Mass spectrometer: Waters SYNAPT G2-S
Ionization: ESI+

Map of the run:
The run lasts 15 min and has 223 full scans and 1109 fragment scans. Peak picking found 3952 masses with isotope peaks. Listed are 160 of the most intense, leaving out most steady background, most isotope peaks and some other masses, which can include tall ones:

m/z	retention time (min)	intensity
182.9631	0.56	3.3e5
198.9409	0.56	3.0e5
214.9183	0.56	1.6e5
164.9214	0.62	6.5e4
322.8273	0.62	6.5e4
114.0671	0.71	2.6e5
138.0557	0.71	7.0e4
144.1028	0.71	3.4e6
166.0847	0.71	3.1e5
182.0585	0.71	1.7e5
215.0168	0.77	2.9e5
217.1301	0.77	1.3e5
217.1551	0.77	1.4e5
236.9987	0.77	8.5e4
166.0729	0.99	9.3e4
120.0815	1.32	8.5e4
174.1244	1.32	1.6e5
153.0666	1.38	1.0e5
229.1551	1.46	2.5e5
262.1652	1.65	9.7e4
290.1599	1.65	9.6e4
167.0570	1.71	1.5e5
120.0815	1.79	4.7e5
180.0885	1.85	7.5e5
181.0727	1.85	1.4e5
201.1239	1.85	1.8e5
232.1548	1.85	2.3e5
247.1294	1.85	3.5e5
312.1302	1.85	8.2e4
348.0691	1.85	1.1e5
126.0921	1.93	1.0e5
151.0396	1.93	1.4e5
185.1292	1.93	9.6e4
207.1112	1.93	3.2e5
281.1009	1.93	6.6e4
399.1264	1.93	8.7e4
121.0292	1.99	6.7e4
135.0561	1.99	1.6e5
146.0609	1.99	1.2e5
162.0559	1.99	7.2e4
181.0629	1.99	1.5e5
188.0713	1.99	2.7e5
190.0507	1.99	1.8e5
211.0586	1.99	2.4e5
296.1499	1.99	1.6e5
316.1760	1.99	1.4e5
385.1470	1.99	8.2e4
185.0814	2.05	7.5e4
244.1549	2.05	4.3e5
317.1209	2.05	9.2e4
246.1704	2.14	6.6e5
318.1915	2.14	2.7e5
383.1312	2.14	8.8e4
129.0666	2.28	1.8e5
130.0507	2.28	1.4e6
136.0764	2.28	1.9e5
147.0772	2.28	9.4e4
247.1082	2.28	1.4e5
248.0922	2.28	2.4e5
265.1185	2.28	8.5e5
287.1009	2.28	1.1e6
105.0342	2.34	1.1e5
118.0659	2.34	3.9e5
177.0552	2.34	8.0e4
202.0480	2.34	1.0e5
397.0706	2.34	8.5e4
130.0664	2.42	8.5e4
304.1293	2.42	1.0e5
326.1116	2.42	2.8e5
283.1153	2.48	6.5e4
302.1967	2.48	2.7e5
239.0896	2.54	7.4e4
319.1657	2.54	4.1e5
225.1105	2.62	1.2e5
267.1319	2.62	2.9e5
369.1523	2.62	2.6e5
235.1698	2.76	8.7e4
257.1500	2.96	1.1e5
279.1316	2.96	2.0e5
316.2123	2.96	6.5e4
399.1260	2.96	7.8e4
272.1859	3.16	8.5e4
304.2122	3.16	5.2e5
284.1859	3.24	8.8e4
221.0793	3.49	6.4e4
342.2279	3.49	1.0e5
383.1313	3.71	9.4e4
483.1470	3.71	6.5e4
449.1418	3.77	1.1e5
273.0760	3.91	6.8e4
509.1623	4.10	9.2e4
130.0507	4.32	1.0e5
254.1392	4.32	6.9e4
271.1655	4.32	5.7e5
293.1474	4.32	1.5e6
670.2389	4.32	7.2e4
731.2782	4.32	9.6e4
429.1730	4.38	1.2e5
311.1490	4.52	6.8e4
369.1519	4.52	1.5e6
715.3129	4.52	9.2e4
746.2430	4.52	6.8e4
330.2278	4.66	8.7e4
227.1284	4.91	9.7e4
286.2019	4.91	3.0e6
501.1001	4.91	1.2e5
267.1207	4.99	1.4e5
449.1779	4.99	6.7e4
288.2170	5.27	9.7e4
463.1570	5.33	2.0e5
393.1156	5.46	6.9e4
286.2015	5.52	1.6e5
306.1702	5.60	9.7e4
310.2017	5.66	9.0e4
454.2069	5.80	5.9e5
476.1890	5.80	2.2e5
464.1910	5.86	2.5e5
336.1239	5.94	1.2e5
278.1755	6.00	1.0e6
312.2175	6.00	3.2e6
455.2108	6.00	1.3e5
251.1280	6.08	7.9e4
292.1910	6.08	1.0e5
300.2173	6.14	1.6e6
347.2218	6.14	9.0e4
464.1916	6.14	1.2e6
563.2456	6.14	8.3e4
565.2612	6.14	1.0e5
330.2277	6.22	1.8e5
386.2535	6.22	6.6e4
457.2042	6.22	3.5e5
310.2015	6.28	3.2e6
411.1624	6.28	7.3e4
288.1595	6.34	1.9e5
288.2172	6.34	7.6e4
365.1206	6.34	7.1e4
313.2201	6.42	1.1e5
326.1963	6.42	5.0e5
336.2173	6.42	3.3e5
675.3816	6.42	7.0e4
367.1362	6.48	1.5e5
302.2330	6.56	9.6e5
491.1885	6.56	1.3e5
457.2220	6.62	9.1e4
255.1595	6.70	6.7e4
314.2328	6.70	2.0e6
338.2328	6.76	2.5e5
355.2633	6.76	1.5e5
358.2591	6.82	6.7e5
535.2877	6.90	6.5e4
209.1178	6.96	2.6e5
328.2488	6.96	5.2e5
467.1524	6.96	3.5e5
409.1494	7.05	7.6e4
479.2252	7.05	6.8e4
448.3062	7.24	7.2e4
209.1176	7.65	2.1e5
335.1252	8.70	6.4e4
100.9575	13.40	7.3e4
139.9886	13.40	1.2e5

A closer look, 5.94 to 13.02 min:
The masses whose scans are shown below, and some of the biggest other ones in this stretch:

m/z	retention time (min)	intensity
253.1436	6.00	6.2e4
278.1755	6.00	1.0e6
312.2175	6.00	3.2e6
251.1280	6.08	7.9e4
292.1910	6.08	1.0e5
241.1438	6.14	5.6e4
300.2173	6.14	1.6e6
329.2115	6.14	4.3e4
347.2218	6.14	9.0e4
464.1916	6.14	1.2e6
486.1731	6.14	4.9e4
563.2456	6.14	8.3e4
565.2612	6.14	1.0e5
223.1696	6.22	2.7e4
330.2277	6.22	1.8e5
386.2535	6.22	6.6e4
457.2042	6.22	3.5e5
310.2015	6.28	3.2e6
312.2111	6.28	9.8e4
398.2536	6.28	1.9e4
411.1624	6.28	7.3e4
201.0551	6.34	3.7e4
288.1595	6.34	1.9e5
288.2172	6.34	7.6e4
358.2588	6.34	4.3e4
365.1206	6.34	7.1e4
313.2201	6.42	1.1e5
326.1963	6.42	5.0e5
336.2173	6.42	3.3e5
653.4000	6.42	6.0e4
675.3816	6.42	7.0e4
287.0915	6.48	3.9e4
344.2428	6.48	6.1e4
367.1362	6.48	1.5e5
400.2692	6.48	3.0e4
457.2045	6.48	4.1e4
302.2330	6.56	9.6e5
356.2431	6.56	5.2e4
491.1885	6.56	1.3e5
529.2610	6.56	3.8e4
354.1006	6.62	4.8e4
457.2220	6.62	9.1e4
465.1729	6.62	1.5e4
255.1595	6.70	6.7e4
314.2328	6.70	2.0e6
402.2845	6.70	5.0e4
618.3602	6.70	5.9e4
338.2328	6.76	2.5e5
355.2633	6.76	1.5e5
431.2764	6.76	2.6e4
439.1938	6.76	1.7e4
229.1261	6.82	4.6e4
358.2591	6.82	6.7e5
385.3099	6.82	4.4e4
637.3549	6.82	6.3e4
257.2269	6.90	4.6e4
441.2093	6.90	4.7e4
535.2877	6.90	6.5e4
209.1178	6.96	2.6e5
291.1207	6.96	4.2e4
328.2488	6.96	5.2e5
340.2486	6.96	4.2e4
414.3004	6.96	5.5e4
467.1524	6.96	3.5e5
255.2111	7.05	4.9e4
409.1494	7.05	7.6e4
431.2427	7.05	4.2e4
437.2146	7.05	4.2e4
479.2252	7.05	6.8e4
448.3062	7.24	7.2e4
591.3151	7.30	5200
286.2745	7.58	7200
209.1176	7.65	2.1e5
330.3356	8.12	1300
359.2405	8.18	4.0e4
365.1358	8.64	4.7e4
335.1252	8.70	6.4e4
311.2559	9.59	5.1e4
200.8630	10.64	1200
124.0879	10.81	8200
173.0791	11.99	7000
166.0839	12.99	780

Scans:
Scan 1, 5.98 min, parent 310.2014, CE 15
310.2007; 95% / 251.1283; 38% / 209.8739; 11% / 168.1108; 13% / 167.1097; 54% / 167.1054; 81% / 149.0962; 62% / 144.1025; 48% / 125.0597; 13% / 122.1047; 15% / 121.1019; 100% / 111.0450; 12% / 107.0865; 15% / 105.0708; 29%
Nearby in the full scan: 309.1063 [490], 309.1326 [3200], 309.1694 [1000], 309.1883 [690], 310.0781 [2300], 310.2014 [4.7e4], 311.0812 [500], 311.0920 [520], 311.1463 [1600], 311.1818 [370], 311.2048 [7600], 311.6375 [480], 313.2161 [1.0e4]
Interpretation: Composition C17H28NO4+; not identified further.
Fragment ions:
  105.0708: C8H9+
  107.0865: C8H11+
  111.0450: C6H7O2+ (C11H21NO2 lost)
  121.1019: C9H13+ (C8H15NO4 lost)
  125.0597: C7H9O2+ (C10H19NO2 lost)
  144.1025: C7H14NO2+ (C10H14O2 lost)
  149.0962: C10H13O+ (C7H15NO3 lost)
  167.1054: C10H15O2+ (C7H13NO2 lost)
  251.1283: C14H19O4+ (C3H9N lost)
  310.2007: C17H28NO4+ (precursor)

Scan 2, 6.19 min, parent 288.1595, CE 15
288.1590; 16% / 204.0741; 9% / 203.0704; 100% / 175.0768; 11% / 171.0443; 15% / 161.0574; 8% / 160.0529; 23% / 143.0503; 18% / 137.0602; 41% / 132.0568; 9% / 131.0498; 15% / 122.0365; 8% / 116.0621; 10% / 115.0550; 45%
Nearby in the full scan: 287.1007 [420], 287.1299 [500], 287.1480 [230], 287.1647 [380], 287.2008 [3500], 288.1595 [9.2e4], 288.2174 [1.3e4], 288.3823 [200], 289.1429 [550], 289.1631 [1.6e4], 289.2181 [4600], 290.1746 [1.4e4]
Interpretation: Composition C17H22NO3+; not identified further. Likely class: Phenols.
Fragment ions:
  115.0550: C9H7+ (C8H15NO3 lost)
  131.0498: C9H7O+ (C8H15NO2 lost)
  137.0602: C8H9O2+ (C9H13NO lost)
  143.0503: C10H7O+ (C7H15NO2 lost)
  171.0443: C11H7O2+ (C6H15NO lost)
  175.0768: C11H11O2+ (C6H11NO lost)
  203.0704: C12H11O3+ (C5H11N lost)
  288.1590: C17H22NO3+ (precursor)

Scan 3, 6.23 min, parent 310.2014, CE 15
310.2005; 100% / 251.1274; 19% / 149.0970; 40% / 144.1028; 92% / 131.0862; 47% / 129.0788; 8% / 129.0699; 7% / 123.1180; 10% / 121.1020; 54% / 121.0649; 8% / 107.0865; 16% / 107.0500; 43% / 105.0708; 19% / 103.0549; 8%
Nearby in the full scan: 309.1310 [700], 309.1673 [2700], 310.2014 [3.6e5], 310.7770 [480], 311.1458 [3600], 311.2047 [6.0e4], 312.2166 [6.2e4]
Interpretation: Tentatively the lipid CAR 10:3 (C17H27NO4, [M+H]+).
Fragment ions:
  103.0549: C8H7+
  105.0708: C8H9+
  107.0500: C7H7O+
  107.0865: C8H11+
  121.0649: C8H9O+ (C9H19NO3 lost)
  121.1020: C9H13+ (C8H15NO4 lost)
  123.1180: C9H15+ (C8H13NO4 lost)
  129.0699: C10H9+
  131.0862: C10H11+ (C7H17NO4 lost)
  144.1028: C7H14NO2+ (C10H14O2 lost)
  149.0970: C10H13O+ (C7H15NO3 lost)
  251.1274: C14H19O4+ (C3H9N lost)
  310.2005: C17H28NO4+ (precursor)

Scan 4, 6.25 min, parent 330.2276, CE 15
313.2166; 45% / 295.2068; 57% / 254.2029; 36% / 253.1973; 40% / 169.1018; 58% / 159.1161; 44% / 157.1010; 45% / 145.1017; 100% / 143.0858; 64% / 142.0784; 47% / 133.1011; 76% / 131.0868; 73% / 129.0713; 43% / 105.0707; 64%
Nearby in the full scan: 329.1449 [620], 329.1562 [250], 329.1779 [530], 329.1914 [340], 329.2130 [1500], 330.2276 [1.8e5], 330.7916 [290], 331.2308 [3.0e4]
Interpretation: Ion formula probably C17H32NO5+. This ion alone may not settle the call.
Fragment ions:
  105.0707: C8H9+
  129.0713: C10H9+
  131.0868: C10H11+
  133.1011: C10H13+
  143.0858: C11H11+
  145.1017: C11H13+
  157.1010: C12H13+
  159.1161: C12H15+
  169.1018: C13H13+

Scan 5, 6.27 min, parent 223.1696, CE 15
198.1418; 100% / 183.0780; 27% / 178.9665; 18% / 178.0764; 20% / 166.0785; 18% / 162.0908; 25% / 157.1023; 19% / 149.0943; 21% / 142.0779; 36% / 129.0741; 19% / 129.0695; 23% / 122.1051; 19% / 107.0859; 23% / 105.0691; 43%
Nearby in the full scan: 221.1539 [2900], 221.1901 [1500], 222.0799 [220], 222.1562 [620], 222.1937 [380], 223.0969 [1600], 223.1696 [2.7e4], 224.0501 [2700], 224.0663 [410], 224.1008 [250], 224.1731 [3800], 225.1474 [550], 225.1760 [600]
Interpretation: Ion formula probably C14H23O2+. A better scan would help confirm this. Some main peaks are unassigned, so the spectrum may be mixed.

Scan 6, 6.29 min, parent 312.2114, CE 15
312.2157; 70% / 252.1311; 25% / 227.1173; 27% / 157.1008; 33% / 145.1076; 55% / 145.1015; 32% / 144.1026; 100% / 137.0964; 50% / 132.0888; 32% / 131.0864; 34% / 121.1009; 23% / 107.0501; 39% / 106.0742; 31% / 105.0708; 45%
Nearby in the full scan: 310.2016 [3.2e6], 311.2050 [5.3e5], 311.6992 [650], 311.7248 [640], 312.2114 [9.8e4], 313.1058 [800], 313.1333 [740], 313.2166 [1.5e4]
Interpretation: Fragments with one fitting formula: 145.1076 C5H13N4O+, 107.0501 C7H7O+, 105.0708 C8H9+.

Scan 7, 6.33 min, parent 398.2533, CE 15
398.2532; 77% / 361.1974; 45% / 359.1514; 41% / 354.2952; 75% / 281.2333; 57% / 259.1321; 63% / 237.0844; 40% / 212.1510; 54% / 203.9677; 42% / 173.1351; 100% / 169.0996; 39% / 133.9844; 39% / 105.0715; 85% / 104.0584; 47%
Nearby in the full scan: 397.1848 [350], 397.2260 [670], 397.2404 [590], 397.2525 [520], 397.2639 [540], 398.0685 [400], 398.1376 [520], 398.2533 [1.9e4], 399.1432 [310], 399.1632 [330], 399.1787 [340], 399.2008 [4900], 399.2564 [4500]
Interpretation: Ion formula probably C21H36NO6+. The call may need more than this one scan. Some main peaks are unassigned, so the spectrum may be mixed.

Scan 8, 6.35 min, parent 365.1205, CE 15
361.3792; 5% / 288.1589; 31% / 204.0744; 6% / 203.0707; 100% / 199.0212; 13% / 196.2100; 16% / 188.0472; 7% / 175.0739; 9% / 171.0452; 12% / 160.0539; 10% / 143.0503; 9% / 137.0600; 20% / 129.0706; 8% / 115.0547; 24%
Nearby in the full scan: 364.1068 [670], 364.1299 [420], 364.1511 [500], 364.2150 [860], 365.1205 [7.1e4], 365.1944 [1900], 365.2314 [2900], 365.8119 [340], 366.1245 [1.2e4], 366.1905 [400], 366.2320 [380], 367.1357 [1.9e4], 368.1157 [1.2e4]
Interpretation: Fragments with one fitting formula: 129.0706 C10H9+, 115.0547 C9H7+.

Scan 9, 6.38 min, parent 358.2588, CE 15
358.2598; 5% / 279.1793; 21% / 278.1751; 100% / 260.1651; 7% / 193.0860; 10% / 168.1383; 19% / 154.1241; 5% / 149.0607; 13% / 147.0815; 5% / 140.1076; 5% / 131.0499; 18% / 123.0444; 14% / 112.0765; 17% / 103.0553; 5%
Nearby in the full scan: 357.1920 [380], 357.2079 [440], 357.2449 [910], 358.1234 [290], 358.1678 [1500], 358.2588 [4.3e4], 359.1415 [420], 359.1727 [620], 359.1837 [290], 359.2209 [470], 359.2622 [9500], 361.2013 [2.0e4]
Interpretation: Candidate ion formulas, none certain: C19H36NO5+, score 0.75. Assuming C19H36NO5+: assigned ions: 278.1751 C16H24NO3+, 260.1651 C16H22NO2+, 193.0860 C11H13O3+, 168.1383 C10H18NO+, 154.1241 C9H16NO+, 149.0607 C9H9O2+, 147.0815 C10H11O+, 140.1076 C8H14NO+, 131.0499 C9H7O+, 123.0444 C7H7O2+, 112.0765 C6H10NO+, 103.0553 C8H7+.

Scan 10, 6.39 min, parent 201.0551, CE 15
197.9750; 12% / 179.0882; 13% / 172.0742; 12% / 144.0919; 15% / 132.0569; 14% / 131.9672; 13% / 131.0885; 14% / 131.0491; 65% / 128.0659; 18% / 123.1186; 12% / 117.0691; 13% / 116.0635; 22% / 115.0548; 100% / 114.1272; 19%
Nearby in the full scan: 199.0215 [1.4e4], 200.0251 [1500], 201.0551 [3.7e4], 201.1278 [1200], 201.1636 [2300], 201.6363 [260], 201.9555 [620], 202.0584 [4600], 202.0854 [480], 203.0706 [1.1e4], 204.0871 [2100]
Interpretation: Ion formula probably C12H9O3+.
Fragment ions:
  115.0548: C9H7+ (C3H2O3 lost)
  117.0691: C9H9+ (C3O3 lost)
  131.0491: C9H7O+ (C3H2O2 lost)

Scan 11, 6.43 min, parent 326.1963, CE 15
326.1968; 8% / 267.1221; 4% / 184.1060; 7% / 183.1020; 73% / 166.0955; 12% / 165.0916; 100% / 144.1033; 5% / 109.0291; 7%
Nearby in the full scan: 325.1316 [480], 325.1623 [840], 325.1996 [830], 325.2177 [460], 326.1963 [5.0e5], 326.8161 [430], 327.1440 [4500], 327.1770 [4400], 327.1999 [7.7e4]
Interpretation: Ion formula probably C17H28NO5+.
Fragment ions:
  109.0291: C6H5O2+
  144.1033: C7H14NO2+ (C10H14O3 lost)
  165.0916: C10H13O2+ (C7H15NO3 lost)
  183.1020: C10H15O3+ (C7H13NO2 lost)
  267.1221: C14H19O5+ (C3H9N lost)
  326.1968: C17H28NO5+ (precursor)

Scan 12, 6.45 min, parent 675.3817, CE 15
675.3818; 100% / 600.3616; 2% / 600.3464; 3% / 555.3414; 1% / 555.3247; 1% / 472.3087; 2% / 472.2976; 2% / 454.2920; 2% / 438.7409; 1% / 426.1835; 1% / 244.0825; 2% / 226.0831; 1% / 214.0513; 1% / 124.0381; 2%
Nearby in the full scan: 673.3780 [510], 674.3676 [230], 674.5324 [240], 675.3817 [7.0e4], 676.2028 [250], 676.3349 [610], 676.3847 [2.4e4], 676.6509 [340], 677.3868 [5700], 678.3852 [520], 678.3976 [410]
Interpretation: Likely formula C34H56N2O10 ([M+Na]+, ion C34H56N2NaO10+). Likely class: Steroids and steroid derivatives. This ion alone may not settle the call.
Fragment ions:
  214.0513: C12H8NO3+
  226.0831: C12H13NNaO2+
  244.0825: C10H14NO6+
  600.3464: C32H51NNaO8+ (C2H5NO2 lost)
  675.3818: C34H56N2NaO10+ (precursor)

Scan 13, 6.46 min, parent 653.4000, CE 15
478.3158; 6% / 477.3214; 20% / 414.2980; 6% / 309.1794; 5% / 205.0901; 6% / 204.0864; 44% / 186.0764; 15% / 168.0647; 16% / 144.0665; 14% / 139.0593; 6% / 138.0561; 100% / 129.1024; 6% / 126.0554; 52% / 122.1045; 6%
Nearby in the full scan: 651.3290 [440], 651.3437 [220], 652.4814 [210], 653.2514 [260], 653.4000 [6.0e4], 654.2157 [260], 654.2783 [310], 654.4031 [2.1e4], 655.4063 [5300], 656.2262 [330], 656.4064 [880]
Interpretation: Comes out with scan 12, and together they fit one molecule, C34H56N2O10, as [M+Na]+ there and [M+H]+ here. That would make the ion C34H57N2O10+.
Fragment ions:
  126.0554: C6H8NO2+
  129.1024: C6H13N2O+
  138.0561: C7H8NO2+
  144.0665: C6H10NO3+
  168.0647: C8H10NO3+
  186.0764: C8H12NO4+
  204.0864: C8H14NO5+
  309.1794: C16H25N2O4+
  478.3158: C27H44NO6+ (C7H13NO4 lost)

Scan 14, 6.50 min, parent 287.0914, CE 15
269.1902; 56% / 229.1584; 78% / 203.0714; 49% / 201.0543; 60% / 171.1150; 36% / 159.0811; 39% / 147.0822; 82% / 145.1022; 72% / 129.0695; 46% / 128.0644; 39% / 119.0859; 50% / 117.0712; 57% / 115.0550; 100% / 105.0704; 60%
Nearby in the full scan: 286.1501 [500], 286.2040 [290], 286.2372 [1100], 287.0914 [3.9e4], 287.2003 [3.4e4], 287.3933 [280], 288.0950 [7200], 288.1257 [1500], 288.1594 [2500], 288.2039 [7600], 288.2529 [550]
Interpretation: Ion formula probably C16H15O5+. The spectrum may be mixed.

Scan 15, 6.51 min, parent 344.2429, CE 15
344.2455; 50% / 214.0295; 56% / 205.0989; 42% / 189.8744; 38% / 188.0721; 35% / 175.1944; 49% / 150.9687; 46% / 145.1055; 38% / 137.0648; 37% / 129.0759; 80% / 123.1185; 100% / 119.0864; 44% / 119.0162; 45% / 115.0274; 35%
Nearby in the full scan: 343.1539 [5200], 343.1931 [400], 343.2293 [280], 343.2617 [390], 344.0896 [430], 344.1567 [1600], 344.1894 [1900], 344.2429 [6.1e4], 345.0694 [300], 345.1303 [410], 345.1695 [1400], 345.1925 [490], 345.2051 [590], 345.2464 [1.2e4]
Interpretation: Fragments with one fitting formula: 119.0864 C9H11+.

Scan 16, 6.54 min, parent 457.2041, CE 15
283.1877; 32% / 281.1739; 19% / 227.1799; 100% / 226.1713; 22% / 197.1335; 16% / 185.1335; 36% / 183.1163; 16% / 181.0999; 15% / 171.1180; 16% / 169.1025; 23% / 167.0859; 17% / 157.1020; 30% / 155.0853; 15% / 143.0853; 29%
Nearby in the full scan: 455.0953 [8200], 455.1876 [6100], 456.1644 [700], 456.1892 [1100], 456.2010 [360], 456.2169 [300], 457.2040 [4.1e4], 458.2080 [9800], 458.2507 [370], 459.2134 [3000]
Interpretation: Mass differences fit C6H8O6 to 281.1739. Fragments with one fitting formula: 171.1180 C13H15+, 157.1020 C12H13+.

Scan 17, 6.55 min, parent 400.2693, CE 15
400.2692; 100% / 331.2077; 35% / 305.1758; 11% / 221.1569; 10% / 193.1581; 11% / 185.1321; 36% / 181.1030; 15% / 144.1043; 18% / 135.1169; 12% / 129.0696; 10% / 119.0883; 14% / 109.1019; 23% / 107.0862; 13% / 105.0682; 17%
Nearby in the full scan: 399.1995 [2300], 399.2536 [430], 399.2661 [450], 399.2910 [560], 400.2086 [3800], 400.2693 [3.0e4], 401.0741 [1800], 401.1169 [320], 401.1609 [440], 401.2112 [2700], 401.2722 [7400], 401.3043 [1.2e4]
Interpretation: Fragments with one fitting formula: 135.1169 C10H15+, 109.1019 C8H13+, 107.0862 C8H11+.

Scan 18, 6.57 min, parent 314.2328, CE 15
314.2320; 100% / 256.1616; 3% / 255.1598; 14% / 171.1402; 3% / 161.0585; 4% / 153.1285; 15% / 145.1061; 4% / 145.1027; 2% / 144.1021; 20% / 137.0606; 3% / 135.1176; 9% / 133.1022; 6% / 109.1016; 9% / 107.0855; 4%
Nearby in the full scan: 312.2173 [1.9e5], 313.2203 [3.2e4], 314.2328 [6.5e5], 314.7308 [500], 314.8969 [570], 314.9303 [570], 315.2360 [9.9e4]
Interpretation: Ion formula probably C17H32NO4+.
Fragment ions:
  107.0855: C8H11+
  109.1016: C8H13+
  133.1022: C10H13+
  135.1176: C10H15+ (C7H17NO4 lost)
  137.0606: C8H9O2+
  144.1021: C7H14NO2+ (C10H18O2 lost)
  153.1285: C10H17O+ (C7H15NO3 lost)
  161.0585: C10H9O2+
  255.1598: C14H23O4+ (C3H9N lost)
  314.2320: C17H32NO4+ (precursor)

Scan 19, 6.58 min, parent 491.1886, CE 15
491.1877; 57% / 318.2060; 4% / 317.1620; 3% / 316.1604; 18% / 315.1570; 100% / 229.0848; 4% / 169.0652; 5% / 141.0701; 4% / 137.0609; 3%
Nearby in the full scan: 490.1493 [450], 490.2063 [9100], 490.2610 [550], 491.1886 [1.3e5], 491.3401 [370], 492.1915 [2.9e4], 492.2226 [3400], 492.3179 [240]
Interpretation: Likely formula C23H32O10 ([M+Na]+, ion C23H32NaO10+).
Fragment ions:
  169.0652: C12H9O+
  315.1570: C17H24NaO4+ (C6H8O6 lost)
  491.1877: C23H32NaO10+ (precursor)

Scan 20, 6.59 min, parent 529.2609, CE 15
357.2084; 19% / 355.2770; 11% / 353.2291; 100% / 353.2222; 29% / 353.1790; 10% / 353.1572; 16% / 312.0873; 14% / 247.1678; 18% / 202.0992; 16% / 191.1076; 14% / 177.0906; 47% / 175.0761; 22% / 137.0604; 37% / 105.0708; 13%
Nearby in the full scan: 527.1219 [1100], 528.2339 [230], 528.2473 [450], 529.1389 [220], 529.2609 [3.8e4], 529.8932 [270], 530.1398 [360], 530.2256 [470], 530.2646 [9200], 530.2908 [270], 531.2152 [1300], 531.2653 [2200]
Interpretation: Mass differences fit C6H8O6 to 353.2291. Fragments with one fitting formula: 105.0708 C8H9+.

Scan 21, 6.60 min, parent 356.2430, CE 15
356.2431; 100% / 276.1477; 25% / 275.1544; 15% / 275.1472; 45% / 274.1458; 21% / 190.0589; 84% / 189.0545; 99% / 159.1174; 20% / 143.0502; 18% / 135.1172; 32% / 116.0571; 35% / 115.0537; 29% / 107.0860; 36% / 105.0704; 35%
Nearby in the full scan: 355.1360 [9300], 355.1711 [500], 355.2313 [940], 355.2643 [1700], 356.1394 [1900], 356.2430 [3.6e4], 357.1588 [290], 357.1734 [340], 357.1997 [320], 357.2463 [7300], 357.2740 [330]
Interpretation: Ion formula probably C19H34NO5+. A better scan would help confirm this.

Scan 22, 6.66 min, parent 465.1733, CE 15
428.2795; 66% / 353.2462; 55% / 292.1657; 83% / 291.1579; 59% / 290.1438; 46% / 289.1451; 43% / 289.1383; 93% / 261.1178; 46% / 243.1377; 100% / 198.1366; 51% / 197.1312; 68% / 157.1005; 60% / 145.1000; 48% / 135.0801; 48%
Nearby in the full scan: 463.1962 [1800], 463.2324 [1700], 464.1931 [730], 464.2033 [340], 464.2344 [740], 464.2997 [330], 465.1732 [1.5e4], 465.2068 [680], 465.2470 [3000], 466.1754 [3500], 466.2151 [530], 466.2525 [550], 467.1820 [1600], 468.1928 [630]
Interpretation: No annotation.

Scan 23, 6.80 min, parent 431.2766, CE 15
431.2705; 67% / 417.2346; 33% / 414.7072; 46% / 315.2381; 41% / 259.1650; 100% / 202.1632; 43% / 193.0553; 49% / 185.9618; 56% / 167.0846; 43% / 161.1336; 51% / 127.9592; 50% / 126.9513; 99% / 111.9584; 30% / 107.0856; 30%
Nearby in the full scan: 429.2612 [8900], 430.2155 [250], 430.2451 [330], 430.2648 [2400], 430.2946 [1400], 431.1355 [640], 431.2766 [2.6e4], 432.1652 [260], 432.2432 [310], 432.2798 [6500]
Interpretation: Fragments with one fitting formula: 161.1336 C12H17+, 107.0856 C8H11+.

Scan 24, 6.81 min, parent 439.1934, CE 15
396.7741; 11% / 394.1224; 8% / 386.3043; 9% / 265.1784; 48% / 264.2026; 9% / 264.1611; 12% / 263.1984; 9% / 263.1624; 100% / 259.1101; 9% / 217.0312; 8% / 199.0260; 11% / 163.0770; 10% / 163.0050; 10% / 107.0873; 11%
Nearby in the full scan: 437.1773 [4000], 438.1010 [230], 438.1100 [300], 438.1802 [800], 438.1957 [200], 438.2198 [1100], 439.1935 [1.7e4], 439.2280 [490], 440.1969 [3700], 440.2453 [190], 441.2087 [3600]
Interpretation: Ion formula probably C20H32NaO9+. The call may need more than this one scan.
Fragment ions:
  217.0312: C6H10NaO7+
  263.1624: C14H24NaO3+ (C6H8O6 lost)
  263.1984: C15H28NaO2+ (C5H4O7 lost)

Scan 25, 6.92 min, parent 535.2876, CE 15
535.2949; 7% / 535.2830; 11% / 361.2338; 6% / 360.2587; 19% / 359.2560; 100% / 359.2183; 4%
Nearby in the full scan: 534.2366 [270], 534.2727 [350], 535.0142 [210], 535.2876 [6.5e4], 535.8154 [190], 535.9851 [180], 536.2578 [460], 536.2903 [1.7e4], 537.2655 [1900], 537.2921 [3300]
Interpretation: Likely formula C27H44O9 ([M+Na]+, ion C27H44NaO9+). Likely class: Steroids and steroid derivatives.
Chance of each structure for C27H44O9 [M+Na]+:
  Pregnanetriol 3a-O-b-glucuronide, CC(O)C1(O)CCC2C3CCC4CC(OC5OC(C(=O)O)C(O)C(O)C5O)CCC4(C)C3CCC21C, p=9%
  CC(O)C1CCC2C3CC(O)C4CC(OC5OC(C(=O)O)C(O)C(O)C5O)CCC4(C)C3CCC12C, p=4%
  not listed, p=87%
Fragment ions:
  359.2560: C21H36NaO3+ (C6H8O6 lost)
  361.2338: C20H34NaO4+ (C7H10O5 lost)
  535.2830: C27H44NaO9+ (precursor)

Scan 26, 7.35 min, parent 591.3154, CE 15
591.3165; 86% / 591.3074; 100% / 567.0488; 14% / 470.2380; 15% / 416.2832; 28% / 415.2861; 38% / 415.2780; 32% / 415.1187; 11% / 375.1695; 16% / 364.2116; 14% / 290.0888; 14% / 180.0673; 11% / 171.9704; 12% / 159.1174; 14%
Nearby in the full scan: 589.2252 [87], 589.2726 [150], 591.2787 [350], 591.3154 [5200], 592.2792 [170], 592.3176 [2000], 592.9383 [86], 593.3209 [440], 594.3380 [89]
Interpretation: Composition C30H48NaO10+; not identified further. A better scan would help confirm this.

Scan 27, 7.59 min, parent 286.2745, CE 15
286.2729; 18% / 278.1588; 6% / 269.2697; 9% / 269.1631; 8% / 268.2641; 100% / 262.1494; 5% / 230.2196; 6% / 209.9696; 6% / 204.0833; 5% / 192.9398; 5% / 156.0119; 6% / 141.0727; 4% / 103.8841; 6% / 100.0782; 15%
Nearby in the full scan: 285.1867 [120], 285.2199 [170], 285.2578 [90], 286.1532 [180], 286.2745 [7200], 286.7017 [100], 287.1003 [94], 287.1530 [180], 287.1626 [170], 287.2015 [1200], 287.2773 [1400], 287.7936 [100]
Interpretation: Composition C17H36NO2+; not identified further.
Fragment ions:
  268.2641: C17H34NO+ (H2O lost)
  286.2729: C17H36NO2+ (precursor)

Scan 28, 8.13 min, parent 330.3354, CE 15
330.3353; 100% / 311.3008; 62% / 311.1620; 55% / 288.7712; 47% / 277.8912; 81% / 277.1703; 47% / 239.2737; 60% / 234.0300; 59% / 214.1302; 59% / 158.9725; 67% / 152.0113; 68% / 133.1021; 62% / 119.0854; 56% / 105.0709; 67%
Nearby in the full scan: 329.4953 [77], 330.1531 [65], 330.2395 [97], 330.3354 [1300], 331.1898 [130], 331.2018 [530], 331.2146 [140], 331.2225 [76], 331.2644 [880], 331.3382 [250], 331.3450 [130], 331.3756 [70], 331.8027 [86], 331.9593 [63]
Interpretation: Ion formula probably C20H44NO2+. A better scan would help confirm this. Some main peaks are unassigned, so the spectrum may be mixed.

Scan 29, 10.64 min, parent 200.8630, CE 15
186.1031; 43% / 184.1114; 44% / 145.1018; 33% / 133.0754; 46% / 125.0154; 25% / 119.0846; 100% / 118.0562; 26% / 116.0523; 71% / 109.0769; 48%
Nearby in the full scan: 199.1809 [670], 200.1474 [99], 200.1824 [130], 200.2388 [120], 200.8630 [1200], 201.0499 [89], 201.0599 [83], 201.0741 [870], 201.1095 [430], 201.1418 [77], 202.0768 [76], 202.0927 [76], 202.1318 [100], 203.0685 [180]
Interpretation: Unassigned. The spectrum may be mixed.

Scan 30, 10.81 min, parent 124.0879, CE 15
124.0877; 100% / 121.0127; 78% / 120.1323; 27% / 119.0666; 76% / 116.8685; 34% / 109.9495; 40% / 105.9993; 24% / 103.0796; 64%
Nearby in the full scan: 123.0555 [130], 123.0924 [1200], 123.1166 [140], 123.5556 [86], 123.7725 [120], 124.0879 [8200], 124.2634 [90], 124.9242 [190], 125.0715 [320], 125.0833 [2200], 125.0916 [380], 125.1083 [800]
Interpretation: Ion formula probably C6H10N3+. A better scan would help confirm this. Some main peaks are unassigned, so the spectrum may be mixed.

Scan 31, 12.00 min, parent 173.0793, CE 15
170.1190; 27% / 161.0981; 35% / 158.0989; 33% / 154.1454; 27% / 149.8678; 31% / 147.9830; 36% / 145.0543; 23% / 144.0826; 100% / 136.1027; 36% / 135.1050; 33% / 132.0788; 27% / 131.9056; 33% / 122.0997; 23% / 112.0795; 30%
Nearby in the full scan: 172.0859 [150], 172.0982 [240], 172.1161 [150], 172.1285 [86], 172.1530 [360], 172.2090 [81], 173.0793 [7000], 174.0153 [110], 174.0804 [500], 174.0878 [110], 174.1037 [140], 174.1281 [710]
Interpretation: Not annotated.

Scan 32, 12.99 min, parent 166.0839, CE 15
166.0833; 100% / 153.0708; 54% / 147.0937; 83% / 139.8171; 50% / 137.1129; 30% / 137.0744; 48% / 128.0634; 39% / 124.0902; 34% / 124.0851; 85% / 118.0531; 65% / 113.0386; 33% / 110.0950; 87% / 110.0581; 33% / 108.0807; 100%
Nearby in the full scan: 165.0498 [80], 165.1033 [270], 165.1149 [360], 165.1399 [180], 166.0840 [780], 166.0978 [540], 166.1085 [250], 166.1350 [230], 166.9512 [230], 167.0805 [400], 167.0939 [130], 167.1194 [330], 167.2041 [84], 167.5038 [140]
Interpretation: Ion formula probably C7H13NNaO2+. This ion alone may not settle the call. Some main peaks are unassigned, so the spectrum may be mixed. The spectrum may be mixed.

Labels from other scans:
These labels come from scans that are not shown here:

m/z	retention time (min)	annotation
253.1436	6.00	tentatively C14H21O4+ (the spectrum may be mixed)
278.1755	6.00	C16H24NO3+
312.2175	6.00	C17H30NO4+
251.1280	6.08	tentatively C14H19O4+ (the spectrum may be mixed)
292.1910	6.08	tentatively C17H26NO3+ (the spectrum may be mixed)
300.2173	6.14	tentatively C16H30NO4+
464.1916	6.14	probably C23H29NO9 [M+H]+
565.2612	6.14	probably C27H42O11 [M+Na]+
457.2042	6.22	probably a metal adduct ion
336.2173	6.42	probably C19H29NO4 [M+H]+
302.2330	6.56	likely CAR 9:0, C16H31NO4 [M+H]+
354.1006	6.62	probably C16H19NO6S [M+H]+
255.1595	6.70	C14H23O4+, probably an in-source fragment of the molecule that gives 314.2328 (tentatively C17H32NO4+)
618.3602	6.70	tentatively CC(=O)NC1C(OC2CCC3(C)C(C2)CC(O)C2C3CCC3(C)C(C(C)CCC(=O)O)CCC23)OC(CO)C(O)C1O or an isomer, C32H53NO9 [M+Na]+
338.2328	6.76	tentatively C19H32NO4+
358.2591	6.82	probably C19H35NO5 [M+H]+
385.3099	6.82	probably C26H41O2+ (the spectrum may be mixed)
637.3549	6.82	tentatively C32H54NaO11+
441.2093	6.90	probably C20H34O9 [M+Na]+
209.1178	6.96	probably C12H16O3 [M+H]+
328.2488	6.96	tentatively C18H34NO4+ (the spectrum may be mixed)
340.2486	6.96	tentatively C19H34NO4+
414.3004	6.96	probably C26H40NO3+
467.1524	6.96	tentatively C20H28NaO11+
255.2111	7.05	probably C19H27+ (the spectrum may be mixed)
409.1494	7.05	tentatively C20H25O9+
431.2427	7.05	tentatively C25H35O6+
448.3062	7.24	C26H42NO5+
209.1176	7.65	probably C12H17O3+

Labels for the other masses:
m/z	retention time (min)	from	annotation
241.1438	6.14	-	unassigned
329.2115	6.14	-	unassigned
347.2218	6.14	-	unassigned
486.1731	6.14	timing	probably [M+Na]+ of the molecule that gives 464.1916 (C23H29NO9)
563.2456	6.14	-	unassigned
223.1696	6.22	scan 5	tentatively C14H23O2+ (the spectrum may be mixed)
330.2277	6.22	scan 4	tentatively C17H32NO5+
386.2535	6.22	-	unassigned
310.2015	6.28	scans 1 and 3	tentatively CAR 10:3, C17H27NO4 [M+H]+
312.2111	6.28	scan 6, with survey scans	probably an isotope peak of 310.2015
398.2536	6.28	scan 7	tentatively C21H36NO6+ (the spectrum may be mixed)
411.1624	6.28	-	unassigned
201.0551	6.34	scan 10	tentatively C12H9O3+
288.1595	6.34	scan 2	C17H22NO3+
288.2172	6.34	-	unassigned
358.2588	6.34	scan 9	unassigned
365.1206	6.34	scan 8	unassigned
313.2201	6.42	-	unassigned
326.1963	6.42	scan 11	tentatively C17H28NO5+
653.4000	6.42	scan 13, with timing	probably [M+H]+ of the molecule that gives 675.3816 (C34H56N2O10)
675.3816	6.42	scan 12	probably C34H56N2O10 [M+Na]+
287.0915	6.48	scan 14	tentatively C16H15O5+ (the spectrum may be mixed)
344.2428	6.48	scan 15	unassigned
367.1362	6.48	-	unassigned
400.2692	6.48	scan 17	unassigned
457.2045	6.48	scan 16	unassigned
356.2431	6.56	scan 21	tentatively C19H34NO5+
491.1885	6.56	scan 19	probably C23H32O10 [M+Na]+
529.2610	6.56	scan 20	unassigned
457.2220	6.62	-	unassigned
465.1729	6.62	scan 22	unassigned
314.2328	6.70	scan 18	tentatively C17H32NO4+
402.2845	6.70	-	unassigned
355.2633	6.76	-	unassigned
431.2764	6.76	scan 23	unassigned
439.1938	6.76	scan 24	tentatively C20H32NaO9+
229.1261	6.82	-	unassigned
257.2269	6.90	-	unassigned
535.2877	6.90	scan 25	probably C27H44O9 [M+Na]+
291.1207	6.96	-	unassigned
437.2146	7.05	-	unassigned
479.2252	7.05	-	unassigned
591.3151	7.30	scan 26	probably C30H48NaO10+
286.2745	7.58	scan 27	C17H36NO2+
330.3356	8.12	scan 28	tentatively C20H44NO2+ (the spectrum may be mixed)
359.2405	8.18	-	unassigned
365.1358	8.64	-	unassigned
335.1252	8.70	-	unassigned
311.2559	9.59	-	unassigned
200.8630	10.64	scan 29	unassigned
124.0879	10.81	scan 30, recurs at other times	tentatively C6H10N3+ (the spectrum may be mixed) (perhaps background, or a peak's tail)
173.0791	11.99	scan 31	unassigned
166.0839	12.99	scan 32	tentatively C7H13NNaO2+ (the spectrum may be mixed)

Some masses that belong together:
- At 6.14 min, 2 masses probably come from one molecule, C23H29NO9: 464.1916 [M+H]+ and 486.1731 [M+Na]+.
- At 6.42 min, 2 masses probably come from one molecule, C34H56N2O10: 675.3816 [M+Na]+ and 653.4000 [M+H]+.